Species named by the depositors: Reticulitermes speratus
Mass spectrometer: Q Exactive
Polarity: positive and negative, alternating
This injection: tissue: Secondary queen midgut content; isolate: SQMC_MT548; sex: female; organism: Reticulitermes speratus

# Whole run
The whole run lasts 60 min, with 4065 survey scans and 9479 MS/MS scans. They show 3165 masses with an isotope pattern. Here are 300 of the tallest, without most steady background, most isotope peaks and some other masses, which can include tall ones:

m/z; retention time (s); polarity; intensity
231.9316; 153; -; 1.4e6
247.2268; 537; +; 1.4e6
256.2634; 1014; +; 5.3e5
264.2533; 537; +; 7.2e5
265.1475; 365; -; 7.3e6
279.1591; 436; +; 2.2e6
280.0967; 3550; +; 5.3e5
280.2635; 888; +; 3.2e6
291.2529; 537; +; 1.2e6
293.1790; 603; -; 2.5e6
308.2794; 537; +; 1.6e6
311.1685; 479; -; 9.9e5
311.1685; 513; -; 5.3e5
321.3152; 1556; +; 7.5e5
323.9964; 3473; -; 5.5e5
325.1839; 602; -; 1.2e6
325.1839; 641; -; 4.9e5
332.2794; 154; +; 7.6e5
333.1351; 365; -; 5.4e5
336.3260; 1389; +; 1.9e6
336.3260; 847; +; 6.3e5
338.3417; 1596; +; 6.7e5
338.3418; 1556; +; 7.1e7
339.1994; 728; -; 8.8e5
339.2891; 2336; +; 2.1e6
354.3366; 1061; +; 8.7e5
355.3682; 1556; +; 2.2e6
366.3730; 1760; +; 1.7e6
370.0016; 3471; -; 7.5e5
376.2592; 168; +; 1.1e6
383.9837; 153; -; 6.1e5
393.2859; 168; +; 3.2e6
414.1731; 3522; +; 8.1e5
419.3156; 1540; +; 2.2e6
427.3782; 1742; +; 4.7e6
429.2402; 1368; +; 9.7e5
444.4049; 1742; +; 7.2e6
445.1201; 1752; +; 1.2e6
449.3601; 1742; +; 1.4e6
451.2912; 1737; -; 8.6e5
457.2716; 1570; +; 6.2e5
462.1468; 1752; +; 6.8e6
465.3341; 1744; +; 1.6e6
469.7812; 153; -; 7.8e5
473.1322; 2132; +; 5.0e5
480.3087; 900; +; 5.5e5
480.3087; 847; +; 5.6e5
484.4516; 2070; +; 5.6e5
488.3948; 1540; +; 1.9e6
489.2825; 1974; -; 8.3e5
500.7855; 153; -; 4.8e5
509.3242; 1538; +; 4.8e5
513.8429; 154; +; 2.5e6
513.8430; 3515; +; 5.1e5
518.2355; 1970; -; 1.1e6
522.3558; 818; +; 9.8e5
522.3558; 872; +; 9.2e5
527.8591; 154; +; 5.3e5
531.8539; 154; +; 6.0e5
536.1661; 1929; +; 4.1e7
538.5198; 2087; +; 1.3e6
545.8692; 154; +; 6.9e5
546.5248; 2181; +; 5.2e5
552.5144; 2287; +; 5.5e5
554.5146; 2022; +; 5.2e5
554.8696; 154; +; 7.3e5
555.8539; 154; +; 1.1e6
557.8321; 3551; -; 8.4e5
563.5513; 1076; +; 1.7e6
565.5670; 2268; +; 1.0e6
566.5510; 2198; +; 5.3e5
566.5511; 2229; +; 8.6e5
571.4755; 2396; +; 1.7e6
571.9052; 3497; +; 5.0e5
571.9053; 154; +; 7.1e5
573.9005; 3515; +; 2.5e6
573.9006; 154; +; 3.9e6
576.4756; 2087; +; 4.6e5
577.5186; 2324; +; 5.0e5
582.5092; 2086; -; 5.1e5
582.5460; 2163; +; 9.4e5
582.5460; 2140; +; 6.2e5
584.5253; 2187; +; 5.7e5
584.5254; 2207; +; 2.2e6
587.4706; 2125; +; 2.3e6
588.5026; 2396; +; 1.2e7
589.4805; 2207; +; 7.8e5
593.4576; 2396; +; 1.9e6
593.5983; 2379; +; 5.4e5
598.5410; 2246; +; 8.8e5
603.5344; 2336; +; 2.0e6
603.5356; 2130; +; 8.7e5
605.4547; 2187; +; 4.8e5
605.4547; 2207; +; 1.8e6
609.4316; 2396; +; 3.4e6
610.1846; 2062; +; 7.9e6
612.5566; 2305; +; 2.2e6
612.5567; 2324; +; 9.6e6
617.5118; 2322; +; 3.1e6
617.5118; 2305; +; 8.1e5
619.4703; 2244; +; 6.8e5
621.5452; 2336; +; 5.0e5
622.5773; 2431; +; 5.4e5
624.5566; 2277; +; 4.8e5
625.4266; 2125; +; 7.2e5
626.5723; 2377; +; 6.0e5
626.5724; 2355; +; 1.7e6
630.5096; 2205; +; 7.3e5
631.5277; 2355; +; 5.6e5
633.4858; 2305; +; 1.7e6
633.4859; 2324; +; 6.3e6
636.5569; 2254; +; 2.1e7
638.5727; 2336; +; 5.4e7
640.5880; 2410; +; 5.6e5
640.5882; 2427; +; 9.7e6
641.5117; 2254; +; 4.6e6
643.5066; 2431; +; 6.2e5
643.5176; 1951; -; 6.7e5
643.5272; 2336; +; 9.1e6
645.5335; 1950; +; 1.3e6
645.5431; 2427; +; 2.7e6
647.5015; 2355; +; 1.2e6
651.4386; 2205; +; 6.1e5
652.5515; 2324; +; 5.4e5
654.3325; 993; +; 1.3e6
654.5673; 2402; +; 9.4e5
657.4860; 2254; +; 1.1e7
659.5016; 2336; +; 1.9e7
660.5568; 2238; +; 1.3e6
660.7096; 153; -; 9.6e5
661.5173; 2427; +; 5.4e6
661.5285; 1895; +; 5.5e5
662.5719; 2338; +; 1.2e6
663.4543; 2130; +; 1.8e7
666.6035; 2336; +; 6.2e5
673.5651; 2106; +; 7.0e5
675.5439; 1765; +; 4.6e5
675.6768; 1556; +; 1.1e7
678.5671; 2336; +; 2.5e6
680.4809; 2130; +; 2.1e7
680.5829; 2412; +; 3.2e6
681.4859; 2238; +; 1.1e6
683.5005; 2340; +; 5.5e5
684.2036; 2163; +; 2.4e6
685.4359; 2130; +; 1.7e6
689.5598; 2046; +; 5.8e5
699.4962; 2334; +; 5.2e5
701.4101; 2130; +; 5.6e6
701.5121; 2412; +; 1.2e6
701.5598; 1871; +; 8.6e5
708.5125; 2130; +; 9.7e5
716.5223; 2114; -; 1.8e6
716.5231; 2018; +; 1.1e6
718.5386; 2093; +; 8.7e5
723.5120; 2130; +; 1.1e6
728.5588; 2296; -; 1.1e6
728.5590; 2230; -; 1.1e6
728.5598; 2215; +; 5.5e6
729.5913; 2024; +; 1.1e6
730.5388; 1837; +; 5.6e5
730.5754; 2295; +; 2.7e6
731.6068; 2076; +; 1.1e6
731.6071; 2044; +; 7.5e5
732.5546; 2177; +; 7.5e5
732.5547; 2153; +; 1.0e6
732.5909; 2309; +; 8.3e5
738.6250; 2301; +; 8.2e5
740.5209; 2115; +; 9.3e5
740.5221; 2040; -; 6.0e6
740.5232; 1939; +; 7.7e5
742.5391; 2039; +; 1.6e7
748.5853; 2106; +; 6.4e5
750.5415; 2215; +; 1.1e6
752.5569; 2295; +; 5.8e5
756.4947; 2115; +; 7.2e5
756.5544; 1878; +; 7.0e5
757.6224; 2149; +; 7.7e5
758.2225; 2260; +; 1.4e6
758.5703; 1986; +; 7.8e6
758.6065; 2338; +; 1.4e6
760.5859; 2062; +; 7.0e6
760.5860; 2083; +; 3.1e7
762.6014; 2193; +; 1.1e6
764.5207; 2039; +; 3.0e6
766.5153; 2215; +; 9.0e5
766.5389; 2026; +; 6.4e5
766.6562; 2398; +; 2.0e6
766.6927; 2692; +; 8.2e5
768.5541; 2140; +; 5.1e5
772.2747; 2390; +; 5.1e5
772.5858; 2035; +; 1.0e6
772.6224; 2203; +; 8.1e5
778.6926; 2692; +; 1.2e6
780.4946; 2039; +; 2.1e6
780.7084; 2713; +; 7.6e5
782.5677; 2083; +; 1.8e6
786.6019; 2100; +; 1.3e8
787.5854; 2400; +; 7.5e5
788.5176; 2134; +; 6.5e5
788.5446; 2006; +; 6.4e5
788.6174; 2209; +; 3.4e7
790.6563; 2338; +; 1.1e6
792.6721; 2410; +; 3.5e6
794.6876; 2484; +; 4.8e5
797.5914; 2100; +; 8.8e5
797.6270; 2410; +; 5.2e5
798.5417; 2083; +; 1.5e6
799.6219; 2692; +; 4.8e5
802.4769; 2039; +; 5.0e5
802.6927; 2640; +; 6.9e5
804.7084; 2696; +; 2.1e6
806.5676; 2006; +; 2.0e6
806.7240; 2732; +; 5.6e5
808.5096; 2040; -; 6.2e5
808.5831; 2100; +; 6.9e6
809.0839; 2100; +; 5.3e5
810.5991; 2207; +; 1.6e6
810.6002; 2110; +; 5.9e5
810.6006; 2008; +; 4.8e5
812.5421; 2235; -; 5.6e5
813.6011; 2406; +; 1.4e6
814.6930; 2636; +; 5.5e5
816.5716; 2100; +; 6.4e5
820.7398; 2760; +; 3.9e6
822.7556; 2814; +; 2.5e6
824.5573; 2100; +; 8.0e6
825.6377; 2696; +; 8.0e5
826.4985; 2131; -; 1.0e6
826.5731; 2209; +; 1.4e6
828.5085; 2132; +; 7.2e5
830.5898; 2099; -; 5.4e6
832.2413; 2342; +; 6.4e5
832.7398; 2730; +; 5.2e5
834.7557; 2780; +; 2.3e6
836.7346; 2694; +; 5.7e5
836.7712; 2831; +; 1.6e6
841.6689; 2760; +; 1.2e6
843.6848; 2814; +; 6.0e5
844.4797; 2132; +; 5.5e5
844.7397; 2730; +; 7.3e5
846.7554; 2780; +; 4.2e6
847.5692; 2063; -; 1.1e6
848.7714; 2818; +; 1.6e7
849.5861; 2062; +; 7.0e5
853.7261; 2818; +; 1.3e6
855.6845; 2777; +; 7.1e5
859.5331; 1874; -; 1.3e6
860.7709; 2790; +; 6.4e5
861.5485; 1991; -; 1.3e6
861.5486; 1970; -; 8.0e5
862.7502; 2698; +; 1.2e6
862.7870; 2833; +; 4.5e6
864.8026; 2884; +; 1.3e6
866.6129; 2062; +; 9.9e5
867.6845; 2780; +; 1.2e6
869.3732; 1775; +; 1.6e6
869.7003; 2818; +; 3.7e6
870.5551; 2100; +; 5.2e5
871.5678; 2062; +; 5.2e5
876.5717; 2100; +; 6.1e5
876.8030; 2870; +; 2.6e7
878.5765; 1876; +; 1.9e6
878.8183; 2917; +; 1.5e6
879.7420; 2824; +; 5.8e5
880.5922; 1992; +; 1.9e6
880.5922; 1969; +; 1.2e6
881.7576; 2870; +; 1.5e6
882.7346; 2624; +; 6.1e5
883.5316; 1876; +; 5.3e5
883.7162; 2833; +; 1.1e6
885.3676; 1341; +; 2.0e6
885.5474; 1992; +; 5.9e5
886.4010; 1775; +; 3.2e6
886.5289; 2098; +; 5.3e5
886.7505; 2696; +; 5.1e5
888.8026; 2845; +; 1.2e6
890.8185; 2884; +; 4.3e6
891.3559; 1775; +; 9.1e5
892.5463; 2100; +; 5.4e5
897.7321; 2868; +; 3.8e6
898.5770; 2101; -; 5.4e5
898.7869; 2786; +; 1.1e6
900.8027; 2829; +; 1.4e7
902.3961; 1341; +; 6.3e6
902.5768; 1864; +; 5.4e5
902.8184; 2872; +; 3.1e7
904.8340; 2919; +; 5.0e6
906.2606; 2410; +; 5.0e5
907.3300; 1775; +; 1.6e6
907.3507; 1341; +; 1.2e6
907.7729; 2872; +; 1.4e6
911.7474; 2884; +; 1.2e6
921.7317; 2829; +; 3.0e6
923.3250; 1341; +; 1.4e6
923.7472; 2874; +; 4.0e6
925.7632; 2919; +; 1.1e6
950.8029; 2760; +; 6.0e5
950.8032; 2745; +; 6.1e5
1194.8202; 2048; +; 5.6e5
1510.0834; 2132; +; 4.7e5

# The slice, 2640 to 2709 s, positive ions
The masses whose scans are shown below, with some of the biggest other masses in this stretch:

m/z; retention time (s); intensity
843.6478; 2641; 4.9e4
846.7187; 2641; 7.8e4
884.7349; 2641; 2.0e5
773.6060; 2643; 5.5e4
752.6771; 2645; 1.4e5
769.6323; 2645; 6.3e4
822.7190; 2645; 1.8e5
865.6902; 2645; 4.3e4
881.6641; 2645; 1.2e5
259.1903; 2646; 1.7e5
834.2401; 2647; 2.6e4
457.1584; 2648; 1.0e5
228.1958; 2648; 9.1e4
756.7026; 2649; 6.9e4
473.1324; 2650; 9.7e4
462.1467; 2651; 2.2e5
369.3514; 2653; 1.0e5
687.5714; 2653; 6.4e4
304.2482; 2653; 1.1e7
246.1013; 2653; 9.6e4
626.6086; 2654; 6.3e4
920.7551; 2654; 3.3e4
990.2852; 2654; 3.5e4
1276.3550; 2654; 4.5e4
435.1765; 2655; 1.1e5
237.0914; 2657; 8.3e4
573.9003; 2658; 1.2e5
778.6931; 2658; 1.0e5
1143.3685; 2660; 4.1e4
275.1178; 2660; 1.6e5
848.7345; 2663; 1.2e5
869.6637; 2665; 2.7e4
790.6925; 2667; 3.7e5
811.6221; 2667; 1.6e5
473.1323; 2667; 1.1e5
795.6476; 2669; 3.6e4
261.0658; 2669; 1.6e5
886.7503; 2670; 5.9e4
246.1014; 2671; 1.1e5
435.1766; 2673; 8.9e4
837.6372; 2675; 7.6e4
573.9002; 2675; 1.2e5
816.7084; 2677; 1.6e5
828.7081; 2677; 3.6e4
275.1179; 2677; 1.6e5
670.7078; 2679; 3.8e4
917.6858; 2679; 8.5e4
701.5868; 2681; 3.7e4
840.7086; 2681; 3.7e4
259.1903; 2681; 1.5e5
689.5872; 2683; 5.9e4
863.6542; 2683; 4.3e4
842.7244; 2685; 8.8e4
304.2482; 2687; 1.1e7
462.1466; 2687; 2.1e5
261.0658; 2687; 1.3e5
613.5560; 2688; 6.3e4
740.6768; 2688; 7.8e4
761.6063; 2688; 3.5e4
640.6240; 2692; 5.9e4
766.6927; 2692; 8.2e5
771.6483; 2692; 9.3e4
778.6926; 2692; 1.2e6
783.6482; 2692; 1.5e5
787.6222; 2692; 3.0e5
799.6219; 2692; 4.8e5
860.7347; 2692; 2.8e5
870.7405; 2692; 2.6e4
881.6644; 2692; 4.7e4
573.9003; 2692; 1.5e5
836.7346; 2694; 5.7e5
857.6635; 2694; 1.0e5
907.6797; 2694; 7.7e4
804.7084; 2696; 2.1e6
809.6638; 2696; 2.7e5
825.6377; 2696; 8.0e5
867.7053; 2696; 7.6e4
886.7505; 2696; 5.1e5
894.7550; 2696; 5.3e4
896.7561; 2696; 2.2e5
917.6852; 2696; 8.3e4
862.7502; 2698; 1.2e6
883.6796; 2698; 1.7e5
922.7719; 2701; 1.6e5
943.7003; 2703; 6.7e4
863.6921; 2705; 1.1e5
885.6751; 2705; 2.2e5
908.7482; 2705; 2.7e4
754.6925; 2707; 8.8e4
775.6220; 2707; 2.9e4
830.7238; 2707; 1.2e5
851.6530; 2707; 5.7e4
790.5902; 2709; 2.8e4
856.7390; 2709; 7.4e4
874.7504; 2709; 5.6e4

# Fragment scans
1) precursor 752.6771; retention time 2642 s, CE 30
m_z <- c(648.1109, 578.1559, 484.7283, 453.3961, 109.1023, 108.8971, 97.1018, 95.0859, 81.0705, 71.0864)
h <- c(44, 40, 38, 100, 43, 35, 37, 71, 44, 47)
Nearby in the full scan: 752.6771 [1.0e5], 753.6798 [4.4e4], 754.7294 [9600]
Best ion formula, uncertain: C46H90NO6+.
Assigned peaks: 71.0864: C5H11+; 81.0705: C6H9+; 95.0859: C7H11+; 97.1018: C7H13+; 109.1023: C8H13+; 453.3961: C28H53O4+

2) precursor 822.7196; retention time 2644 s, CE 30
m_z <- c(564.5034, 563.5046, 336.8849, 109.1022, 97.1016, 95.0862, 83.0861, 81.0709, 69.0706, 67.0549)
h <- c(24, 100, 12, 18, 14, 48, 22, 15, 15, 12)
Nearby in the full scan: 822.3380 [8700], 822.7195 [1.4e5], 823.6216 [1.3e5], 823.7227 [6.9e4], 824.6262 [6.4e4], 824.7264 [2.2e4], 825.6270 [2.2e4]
Formula: undetermined. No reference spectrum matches.

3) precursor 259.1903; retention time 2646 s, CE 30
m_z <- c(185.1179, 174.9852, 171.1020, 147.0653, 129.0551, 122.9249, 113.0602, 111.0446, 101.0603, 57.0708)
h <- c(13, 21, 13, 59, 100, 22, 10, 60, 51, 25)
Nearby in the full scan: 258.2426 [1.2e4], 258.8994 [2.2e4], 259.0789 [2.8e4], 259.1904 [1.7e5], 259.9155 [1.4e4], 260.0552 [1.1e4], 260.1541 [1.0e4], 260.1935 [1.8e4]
[M+H]+ of C14H26O4; best candidate, uncertain: dibutyladipate, CCCCOC(=O)CCCCC(=O)OCCCC. Class: Fatty Acyls.
Chance of each structure for C14H26O4 [M+H]+: 0.55 dibutyladipate, CCCCOC(=O)CCCCC(=O)OCCCC; 0.19 Diisobutyl adipate, CC(C)COC(=O)CCCCC(=O)OCC(C)C; 0.26 not listed
Assigned peaks: 57.0708: C4H9+; 101.0603: C5H9O2+ (C9H18O2 lost); 111.0446: C6H7O2+; 113.0602: C6H9O2+ (C8H18O2 lost); 129.0551: C6H9O3+ (C8H18O lost); 147.0653: C6H11O4+ (C8H16 lost); 171.1020: C9H15O3+ (C5H12O lost); 185.1179: C10H17O3+ (C4H10O lost)

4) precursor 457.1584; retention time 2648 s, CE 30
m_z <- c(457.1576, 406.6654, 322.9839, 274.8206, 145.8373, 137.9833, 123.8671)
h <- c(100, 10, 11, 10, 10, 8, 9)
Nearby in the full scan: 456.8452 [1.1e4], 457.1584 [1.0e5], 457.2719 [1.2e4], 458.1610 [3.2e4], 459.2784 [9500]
Best ion formula, uncertain: C21H26N2NaO8+. This ion alone may not settle the call.

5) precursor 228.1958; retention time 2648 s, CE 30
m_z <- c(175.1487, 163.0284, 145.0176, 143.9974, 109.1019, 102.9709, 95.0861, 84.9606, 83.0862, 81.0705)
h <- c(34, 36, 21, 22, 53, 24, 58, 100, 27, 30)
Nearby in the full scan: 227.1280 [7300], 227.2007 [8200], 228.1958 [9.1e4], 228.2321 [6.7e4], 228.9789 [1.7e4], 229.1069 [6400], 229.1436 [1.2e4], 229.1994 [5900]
The ion is C13H26NO2+.
Assigned peaks: 81.0705: C6H9+ (C7H17NO2 lost); 83.0862: C6H11+ (C7H15NO2 lost); 95.0861: C7H11+ (C6H15NO2 lost); 109.1019: C8H13+ (C5H13NO2 lost); 175.1487: C13H19+ (2 H2O + NH3 lost)

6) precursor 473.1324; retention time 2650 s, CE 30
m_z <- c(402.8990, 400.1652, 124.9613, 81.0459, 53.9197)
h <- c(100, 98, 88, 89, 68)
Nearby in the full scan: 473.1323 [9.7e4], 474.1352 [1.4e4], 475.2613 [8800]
Best ion formula, uncertain: C21H26KN2O8+. This ion alone may not settle the call. Some main peaks are unassigned, so the spectrum may be mixed.

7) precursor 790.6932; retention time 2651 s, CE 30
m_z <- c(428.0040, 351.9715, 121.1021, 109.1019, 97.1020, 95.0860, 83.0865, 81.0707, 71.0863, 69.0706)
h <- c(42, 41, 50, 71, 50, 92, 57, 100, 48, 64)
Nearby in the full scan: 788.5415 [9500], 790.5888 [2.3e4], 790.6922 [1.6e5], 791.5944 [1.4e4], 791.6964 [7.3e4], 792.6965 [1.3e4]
C49H92NO6+; most likely C49H88O6 as [M+NH4]+. No structure assigned. Class: Glycerolipids. A better scan would help confirm this.
Assigned peaks: 69.0706: C5H9+; 71.0863: C5H11+; 81.0707: C6H9+; 83.0865: C6H11+; 95.0860: C7H11+; 97.1020: C7H13+; 109.1019: C8H13+; 121.1021: C9H13+

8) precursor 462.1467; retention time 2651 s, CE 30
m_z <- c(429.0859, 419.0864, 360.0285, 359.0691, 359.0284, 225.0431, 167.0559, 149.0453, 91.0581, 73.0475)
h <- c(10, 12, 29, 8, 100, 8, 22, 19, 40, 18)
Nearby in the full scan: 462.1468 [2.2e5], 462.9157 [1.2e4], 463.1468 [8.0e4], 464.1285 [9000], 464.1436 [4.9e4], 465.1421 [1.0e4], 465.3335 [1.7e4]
Reads as siloxane background ion.

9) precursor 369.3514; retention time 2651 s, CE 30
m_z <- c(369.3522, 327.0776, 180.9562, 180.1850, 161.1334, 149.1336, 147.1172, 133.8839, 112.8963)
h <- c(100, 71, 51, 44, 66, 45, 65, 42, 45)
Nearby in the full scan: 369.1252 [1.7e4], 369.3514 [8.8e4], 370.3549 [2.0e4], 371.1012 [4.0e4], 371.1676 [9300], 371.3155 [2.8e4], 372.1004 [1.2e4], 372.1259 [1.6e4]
Best ion formula, uncertain: C27H45+. This spectrum alone may not be enough to confirm it.

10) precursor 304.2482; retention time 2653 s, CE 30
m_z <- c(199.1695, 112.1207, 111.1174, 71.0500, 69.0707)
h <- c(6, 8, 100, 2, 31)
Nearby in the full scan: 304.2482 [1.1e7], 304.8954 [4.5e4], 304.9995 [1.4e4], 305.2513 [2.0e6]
Likely 2,2,4-Trimethyl-1,3-pentadienol diisobutyrate, CC(C)C(=O)OCC(C)(C)C(OC(=O)C(C)C)C(C)C (C16H30O4, [M+NH4]+). Class: Carboxylic acids and derivatives.
Chance of each structure for C16H30O4 [M+NH4]+: 0.87 2,2,4-Trimethyl-1,3-pentadienol diisobutyrate, CC(C)C(=O)OCC(C)(C)C(OC(=O)C(C)C)C(C)C; 0.04 (3-butanoyloxy-2,2,4-trimethylpentyl) butanoate, CCCC(=O)OCC(C)(C)C(OC(=O)CCC)C(C)C; 0.09 not listed
Assigned peaks: 69.0707: C5H9+; 111.1174: C8H15+ (C8H19NO4 lost); 199.1695: C12H23O2+ (C4H11NO2 lost)

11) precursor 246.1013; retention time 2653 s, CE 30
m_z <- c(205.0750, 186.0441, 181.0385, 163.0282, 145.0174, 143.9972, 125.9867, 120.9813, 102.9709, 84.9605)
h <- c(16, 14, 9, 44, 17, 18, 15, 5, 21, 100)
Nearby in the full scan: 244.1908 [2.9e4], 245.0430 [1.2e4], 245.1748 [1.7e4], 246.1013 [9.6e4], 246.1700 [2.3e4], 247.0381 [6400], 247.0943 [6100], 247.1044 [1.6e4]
Likely calcium adduct ion: CaC9H20NO4+.

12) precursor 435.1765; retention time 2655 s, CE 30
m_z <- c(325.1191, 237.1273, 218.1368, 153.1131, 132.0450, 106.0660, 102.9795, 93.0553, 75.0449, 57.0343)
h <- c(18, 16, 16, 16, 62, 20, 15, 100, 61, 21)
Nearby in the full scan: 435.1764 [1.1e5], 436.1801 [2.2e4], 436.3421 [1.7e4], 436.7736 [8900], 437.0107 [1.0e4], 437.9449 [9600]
Best ion formula, uncertain: C21H27N2O8+.
Chance of each structure for C21H26N2O8 [M+H]+: 0.18 O=C(Nc1ccc(Cc2ccc(NC(=O)OCC(O)CO)cc2)cc1)OCC(O)CO (in silico); 0.82 not listed
Assigned peaks: 57.0343: C3H5O+; 75.0449: C3H7O2+; 93.0553: C3H9O3+; 106.0660: C7H8N+; 132.0450: C8H6NO+; 237.1273: C17H17O+ (C4H10N2O7 lost); 325.1191: C18H17N2O4+

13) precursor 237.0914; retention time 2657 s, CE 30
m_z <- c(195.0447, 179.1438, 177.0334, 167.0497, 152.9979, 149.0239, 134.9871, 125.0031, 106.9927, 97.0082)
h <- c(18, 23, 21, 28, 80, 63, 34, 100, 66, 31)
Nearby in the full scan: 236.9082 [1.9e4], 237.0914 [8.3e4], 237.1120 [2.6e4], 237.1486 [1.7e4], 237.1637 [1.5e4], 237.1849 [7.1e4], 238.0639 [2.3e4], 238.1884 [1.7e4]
Formula: undetermined. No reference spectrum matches. The spectrum may be mixed.

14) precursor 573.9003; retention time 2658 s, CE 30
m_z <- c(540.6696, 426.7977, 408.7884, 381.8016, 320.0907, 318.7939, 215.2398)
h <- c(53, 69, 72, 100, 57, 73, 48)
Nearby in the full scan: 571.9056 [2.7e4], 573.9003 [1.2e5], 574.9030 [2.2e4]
Reads as inorganic or metal-containing ion.

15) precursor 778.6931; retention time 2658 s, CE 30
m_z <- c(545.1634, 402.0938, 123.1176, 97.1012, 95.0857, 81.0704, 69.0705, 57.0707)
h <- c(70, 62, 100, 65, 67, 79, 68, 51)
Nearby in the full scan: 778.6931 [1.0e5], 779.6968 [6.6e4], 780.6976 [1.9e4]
Best ion formula, uncertain: C48H92NO6+.
Assigned peaks: 57.0707: C4H9+; 69.0705: C5H9+; 81.0704: C6H9+; 95.0857: C7H11+; 97.1012: C7H13+; 123.1176: C9H15+

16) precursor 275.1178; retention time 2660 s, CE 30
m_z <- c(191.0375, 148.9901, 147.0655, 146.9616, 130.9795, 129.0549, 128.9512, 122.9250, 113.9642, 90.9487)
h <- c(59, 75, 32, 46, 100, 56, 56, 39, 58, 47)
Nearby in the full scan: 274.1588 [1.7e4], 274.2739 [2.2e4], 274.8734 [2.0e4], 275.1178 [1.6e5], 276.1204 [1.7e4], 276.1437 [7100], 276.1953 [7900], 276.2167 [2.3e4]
Likely iron adduct ion: FeC11H25NO3+.

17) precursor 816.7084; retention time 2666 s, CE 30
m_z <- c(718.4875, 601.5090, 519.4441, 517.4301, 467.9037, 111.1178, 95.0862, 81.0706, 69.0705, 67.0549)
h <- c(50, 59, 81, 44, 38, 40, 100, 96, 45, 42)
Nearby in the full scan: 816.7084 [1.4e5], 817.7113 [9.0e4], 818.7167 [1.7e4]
The ion is C51H94NO6+. Class: Glycerolipids.
Assigned peaks: 67.0549: C5H7+; 69.0705: C5H9+; 81.0706: C6H9+; 95.0862: C7H11+; 111.1178: C8H15+; 601.5090: C38H67NO4+•

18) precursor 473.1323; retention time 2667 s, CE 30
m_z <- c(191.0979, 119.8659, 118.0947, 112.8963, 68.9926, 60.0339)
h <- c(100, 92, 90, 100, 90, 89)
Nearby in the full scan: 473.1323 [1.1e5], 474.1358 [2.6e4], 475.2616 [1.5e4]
Best ion formula, uncertain: C21H26KN2O8+. This ion alone may not settle the call. Some main peaks are unassigned, so the spectrum may be mixed.

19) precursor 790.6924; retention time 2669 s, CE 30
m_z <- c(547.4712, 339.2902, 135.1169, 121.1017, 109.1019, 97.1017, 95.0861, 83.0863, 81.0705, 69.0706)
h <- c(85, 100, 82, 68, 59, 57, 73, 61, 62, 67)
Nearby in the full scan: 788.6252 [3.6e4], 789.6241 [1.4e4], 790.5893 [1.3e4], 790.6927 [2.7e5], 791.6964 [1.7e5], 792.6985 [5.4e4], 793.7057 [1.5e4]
Level 3: TG 46:3 | C49H88O6 | [M+NH4]+.
Assigned peaks: 69.0706: C5H9+; 81.0705: C6H9+; 83.0863: C6H11+; 95.0861: C7H11+; 97.1017: C7H13+; 109.1019: C8H13+; 121.1017: C9H13+; 135.1169: C10H15+; 339.2902: C21H39O3+

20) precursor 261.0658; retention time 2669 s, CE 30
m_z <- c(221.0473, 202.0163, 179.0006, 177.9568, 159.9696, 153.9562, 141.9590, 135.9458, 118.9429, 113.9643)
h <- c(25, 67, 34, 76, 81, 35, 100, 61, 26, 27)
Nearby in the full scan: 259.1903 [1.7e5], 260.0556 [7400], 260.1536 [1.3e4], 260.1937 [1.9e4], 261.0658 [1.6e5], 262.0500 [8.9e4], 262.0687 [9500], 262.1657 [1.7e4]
Likely iron adduct ion: FeC9H19NO4+.

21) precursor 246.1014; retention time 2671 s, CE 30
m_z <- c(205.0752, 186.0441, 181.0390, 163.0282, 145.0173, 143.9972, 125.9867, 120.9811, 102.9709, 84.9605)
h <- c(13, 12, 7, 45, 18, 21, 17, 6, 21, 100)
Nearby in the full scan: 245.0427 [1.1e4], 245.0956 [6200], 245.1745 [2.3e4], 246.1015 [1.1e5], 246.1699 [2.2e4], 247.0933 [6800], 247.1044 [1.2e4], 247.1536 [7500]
Likely calcium adduct ion: CaC9H20NO4+.

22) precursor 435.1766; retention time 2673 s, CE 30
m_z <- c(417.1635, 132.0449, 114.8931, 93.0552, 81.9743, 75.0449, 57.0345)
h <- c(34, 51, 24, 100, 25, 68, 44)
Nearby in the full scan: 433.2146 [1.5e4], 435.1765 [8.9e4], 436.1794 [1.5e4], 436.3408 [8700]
Best ion formula, uncertain: C21H27N2O8+.
Chance of each structure for C21H26N2O8 [M+H]+: 0.18 O=C(Nc1ccc(Cc2ccc(NC(=O)OCC(O)CO)cc2)cc1)OCC(O)CO (in silico); 0.82 not listed
Assigned peaks: 57.0345: C3H5O+; 75.0449: C3H7O2+; 93.0552: C3H9O3+; 132.0449: C8H6NO+

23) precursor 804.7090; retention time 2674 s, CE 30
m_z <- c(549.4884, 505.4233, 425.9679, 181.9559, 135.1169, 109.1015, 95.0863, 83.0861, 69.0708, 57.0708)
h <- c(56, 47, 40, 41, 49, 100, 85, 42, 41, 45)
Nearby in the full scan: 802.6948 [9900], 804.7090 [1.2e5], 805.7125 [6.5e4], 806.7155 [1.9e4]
Best ion formula, uncertain: C50H94NO6+.
Assigned peaks: 57.0708: C4H9+; 69.0708: C5H9+; 83.0861: C6H11+; 95.0863: C7H11+; 109.1015: C8H13+; 135.1169: C10H15+; 549.4884: C35H65O4+

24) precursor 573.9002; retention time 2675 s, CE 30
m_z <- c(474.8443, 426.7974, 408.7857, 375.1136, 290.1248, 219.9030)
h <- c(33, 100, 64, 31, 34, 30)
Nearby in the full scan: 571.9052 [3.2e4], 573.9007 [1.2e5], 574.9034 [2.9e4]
Reads as inorganic or metal-containing ion.

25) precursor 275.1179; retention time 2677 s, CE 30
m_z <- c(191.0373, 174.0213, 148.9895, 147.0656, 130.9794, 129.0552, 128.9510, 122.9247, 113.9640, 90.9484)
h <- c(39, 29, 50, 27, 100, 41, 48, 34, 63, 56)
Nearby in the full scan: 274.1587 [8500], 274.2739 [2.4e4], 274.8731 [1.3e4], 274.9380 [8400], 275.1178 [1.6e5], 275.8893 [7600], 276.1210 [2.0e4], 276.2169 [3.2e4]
Likely iron adduct ion: FeC11H25NO3+.

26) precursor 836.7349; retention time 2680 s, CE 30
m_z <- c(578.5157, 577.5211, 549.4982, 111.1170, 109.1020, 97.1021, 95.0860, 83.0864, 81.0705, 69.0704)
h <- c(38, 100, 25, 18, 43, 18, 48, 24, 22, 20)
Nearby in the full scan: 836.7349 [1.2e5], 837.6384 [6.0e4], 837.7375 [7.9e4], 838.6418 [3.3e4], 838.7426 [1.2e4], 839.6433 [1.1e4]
Formula: undetermined. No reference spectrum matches.

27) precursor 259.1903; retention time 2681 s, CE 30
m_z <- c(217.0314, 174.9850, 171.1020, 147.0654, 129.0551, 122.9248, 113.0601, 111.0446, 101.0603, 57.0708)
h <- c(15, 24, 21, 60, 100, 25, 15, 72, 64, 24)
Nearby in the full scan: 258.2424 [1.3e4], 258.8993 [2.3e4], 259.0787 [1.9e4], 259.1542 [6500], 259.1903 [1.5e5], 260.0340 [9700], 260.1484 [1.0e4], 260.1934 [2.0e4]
[M+H]+ of C14H26O4; best candidate, uncertain: dibutyladipate, CCCCOC(=O)CCCCC(=O)OCCCC. Class: Fatty Acyls.
Chance of each structure for C14H26O4 [M+H]+: 0.55 dibutyladipate, CCCCOC(=O)CCCCC(=O)OCCCC; 0.19 Diisobutyl adipate, CC(C)COC(=O)CCCCC(=O)OCC(C)C; 0.26 not listed
Assigned peaks: 57.0708: C4H9+; 101.0603: C5H9O2+ (C9H18O2 lost); 111.0446: C6H7O2+; 113.0601: C6H9O2+ (C8H18O2 lost); 129.0551: C6H9O3+ (C8H18O lost); 147.0654: C6H11O4+ (C8H16 lost); 171.1020: C9H15O3+ (C5H12O lost)

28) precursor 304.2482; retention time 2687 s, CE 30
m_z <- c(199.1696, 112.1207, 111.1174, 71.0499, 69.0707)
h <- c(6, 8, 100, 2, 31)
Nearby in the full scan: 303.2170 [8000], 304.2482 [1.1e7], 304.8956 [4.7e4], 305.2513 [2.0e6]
Likely 2,2,4-Trimethyl-1,3-pentadienol diisobutyrate, CC(C)C(=O)OCC(C)(C)C(OC(=O)C(C)C)C(C)C (C16H30O4, [M+NH4]+). Class: Carboxylic acids and derivatives.
Chance of each structure for C16H30O4 [M+NH4]+: 0.87 2,2,4-Trimethyl-1,3-pentadienol diisobutyrate, CC(C)C(=O)OCC(C)(C)C(OC(=O)C(C)C)C(C)C; 0.04 (3-butanoyloxy-2,2,4-trimethylpentyl) butanoate, CCCC(=O)OCC(C)(C)C(OC(=O)CCC)C(C)C; 0.09 not listed
Assigned peaks: 69.0707: C5H9+; 111.1174: C8H15+ (C8H19NO4 lost); 199.1696: C12H23O2+ (C4H11NO2 lost)

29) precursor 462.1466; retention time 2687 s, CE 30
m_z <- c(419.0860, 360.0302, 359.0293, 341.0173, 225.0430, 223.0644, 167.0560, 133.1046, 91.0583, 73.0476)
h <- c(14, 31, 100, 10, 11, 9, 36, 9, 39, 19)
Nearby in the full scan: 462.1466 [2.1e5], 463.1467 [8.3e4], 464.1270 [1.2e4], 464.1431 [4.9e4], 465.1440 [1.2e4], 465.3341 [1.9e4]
Reads as siloxane background ion.

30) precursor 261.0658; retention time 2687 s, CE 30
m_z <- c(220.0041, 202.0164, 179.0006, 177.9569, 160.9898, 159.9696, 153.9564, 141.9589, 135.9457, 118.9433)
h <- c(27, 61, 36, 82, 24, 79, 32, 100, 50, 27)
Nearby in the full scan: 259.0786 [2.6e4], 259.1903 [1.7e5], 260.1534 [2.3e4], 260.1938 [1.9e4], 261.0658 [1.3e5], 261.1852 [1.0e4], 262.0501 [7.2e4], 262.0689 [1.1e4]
Likely iron adduct ion: FeC9H19NO4+.

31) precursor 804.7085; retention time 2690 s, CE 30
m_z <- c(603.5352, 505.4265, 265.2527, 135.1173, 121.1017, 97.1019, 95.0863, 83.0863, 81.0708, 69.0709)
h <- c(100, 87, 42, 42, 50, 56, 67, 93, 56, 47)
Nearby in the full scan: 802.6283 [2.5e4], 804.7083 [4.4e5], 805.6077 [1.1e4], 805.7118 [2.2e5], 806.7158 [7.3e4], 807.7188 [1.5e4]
triacylglycerol; TG 47:3; C50H90O6; [M+NH4]+. Only the total of carbons and double bonds is known.
Assigned peaks: 69.0709: C5H9+; 81.0708: C6H9+; 83.0863: C6H11+; 95.0863: C7H11+; 97.1019: C7H13+; 121.1017: C9H13+; 135.1173: C10H15+; 265.2527: C18H33O+; 505.4265: C32H57O4+; 603.5352: C39H71O4+

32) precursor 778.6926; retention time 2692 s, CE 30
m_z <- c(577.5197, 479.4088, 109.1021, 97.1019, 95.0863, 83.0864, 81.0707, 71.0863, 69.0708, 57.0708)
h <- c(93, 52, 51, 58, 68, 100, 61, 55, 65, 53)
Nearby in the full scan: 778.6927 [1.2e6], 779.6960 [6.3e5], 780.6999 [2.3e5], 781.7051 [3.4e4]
Level 3: TG 45:2 | C48H88O6 | [M+NH4]+. Sum composition; the individual chains are not resolved.
Assigned peaks: 57.0708: C4H9+; 69.0708: C5H9+; 71.0863: C5H11+; 81.0707: C6H9+; 83.0864: C6H11+; 95.0863: C7H11+; 97.1019: C7H13+; 109.1021: C8H13+; 577.5197: C37H69O4+

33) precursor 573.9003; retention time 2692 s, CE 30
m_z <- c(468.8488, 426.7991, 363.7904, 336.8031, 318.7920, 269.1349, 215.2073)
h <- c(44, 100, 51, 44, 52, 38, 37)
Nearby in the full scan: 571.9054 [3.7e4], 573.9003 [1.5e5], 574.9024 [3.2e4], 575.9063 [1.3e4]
Reads as inorganic or metal-containing ion.

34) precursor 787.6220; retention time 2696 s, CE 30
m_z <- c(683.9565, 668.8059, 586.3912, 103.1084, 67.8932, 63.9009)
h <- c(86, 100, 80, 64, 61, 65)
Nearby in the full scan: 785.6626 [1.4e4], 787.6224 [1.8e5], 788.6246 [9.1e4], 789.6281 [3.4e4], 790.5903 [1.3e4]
The ion is C47H88KO6+. This ion alone may not settle the call. Some main peaks are unassigned, so the spectrum may be mixed.

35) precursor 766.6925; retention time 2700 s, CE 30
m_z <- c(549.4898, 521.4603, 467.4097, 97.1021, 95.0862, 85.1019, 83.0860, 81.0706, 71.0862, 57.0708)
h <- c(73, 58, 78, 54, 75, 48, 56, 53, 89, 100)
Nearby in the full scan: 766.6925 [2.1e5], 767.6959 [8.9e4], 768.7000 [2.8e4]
Comes out with scan 34, and together they fit one molecule, C47H88O6, as [M+K]+ there and [M+NH4]+ here. [M+NH4]+ of TG 44:1, C47H88O6 (rule-based lipid annotation). Only the total of carbons and double bonds is known.
Assigned peaks: 57.0708: C4H9+; 71.0862: C5H11+; 81.0706: C6H9+; 83.0860: C6H11+; 85.1019: C6H13+; 95.0862: C7H11+; 97.1021: C7H13+; 467.4097: C29H55O4+; 549.4898: C35H65O4+

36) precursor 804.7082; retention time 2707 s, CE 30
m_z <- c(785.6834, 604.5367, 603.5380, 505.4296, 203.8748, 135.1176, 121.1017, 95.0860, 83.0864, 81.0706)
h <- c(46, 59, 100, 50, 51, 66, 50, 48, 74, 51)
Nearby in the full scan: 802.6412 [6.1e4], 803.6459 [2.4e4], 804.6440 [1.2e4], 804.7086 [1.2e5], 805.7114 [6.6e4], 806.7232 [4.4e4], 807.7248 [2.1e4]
Best ion formula, uncertain: C50H94NO6+.
Assigned peaks: 81.0706: C6H9+; 83.0864: C6H11+; 95.0860: C7H11+; 121.1017: C9H13+; 135.1176: C10H15+; 603.5380: C39H71O4+

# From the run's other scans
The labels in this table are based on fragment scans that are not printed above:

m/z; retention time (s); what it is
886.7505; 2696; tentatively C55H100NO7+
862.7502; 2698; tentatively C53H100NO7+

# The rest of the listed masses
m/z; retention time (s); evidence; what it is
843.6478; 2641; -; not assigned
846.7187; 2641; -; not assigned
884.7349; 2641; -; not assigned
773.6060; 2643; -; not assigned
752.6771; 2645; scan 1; tentatively C46H90NO6+
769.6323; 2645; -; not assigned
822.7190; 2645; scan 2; not assigned
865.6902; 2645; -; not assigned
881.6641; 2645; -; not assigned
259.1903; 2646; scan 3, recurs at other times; tentatively dibutyladipate, C14H26O4 [M+H]+, usually a lab contaminant (perhaps background, or a peak's tail)
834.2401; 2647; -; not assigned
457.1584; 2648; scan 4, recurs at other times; tentatively C21H26N2NaO8+ (perhaps background, or a peak's tail)
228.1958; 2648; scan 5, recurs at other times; C13H26NO2+ (perhaps background, or a peak's tail)
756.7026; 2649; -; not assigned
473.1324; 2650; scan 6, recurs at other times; tentatively C21H26KN2O8+ (the spectrum may be mixed) (perhaps background, or a peak's tail)
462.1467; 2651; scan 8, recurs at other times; probably a siloxane background ion (perhaps background, or a peak's tail)
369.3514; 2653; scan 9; tentatively C27H45+
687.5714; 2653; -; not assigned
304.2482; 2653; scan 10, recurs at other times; likely 2,2,4-Trimethyl-1,3-pentadienol diisobutyrate, C16H30O4 [M+NH4]+, usually a lab contaminant (perhaps background, or a peak's tail)
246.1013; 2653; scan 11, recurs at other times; probably a calcium adduct ion (perhaps background, or a peak's tail)
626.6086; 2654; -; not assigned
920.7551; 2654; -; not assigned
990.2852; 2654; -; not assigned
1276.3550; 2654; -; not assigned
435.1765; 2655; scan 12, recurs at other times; tentatively C21H27N2O8+ (perhaps background, or a peak's tail)
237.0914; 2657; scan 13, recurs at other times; not assigned (perhaps background, or a peak's tail)
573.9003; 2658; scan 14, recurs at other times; probably an inorganic or metal-containing ion (perhaps background, or a peak's tail)
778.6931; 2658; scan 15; tentatively C48H92NO6+
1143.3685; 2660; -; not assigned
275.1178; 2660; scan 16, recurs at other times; probably an iron adduct ion (perhaps background, or a peak's tail)
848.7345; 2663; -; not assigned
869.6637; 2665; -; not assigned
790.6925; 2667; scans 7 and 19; TG 46:3, C49H88O6 [M+NH4]+
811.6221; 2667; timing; probably [M+K]+ of the molecule that gives 790.6925 (TG 46:3)
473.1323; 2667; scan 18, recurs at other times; tentatively C21H26KN2O8+ (the spectrum may be mixed) (perhaps background, or a peak's tail)
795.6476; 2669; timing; probably [M+Na]+ of the molecule that gives 790.6925 (TG 46:3)
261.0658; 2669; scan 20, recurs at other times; probably an iron adduct ion (perhaps background, or a peak's tail)
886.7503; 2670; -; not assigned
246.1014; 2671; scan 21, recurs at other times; probably a calcium adduct ion (perhaps background, or a peak's tail)
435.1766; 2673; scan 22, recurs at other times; tentatively C21H27N2O8+ (perhaps background, or a peak's tail)
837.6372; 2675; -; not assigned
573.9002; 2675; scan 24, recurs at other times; probably an inorganic or metal-containing ion (perhaps background, or a peak's tail)
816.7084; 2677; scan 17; C51H94NO6+
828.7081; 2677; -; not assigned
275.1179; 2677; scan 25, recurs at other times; probably an iron adduct ion (perhaps background, or a peak's tail)
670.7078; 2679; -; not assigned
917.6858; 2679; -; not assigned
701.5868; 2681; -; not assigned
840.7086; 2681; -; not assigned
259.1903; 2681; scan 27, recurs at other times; tentatively dibutyladipate, C14H26O4 [M+H]+, usually a lab contaminant (perhaps background, or a peak's tail)
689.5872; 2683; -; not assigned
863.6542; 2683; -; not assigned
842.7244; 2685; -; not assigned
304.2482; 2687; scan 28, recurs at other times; likely 2,2,4-Trimethyl-1,3-pentadienol diisobutyrate, C16H30O4 [M+NH4]+, usually a lab contaminant (perhaps background, or a peak's tail)
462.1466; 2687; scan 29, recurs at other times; probably a siloxane background ion (perhaps background, or a peak's tail)
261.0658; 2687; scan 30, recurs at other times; probably an iron adduct ion (perhaps background, or a peak's tail)
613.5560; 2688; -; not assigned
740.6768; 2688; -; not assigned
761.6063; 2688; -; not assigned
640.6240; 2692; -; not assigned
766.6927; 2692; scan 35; TG 44:1, C47H88O6 [M+NH4]+
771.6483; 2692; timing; probably [M+Na]+ of the molecule that gives 766.6927 (TG 44:1)
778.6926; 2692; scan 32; TG 45:2, C48H88O6 [M+NH4]+
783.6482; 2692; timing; probably [M+Na]+ of the molecule that gives 778.6926 (TG 45:2)
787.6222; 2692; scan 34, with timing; probably [M+K]+ of the molecule that gives 766.6927 (TG 44:1)
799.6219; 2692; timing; probably [M+K]+ of the molecule that gives 778.6926 (TG 45:2)
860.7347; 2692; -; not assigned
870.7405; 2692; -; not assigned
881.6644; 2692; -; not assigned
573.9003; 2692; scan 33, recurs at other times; probably an inorganic or metal-containing ion (perhaps background, or a peak's tail)
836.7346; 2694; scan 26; not assigned
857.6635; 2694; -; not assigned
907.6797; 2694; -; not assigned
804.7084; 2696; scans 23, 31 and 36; TG 47:3, C50H90O6 [M+NH4]+
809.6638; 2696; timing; probably [M+Na]+ of the molecule that gives 804.7084 (TG 47:3)
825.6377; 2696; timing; probably [M+K]+ of the molecule that gives 804.7084 (TG 47:3)
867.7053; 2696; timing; probably [M+Na]+ of the molecule that gives 862.7502 (tentatively C53H96O7)
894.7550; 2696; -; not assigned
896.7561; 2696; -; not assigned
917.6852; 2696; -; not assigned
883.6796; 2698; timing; probably [M+K]+ of the molecule that gives 862.7502 (tentatively C53H96O7)
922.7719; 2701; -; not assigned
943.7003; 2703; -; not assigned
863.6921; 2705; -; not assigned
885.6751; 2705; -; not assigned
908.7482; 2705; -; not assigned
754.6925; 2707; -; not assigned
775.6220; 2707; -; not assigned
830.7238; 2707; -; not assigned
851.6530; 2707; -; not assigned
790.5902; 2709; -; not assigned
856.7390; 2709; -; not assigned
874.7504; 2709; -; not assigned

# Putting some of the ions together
- At 2667 s, 3 masses probably come from one molecule, TG 46:3 (C49H88O6): 790.6925 [M+NH4]+, 795.6476 [M+Na]+ and 811.6221 [M+K]+.
- At 2692 s, 3 masses probably come from one molecule, TG 45:2 (C48H88O6): 778.6926 [M+NH4]+, 783.6482 [M+Na]+ and 799.6219 [M+K]+.
- At 2692 s, 3 masses probably come from one molecule, TG 44:1 (C47H88O6): 766.6927 [M+NH4]+, 771.6483 [M+Na]+ and 787.6222 [M+K]+.
- At 2696 s, 3 masses probably come from one molecule, TG 47:3 (C50H90O6): 804.7084 [M+NH4]+, 809.6638 [M+Na]+ and 825.6377 [M+K]+.
- At 2698 s, 3 masses probably come from one molecule, C53H96O7: 862.7502 [M+NH4]+, 867.7053 [M+Na]+ and 883.6796 [M+K]+.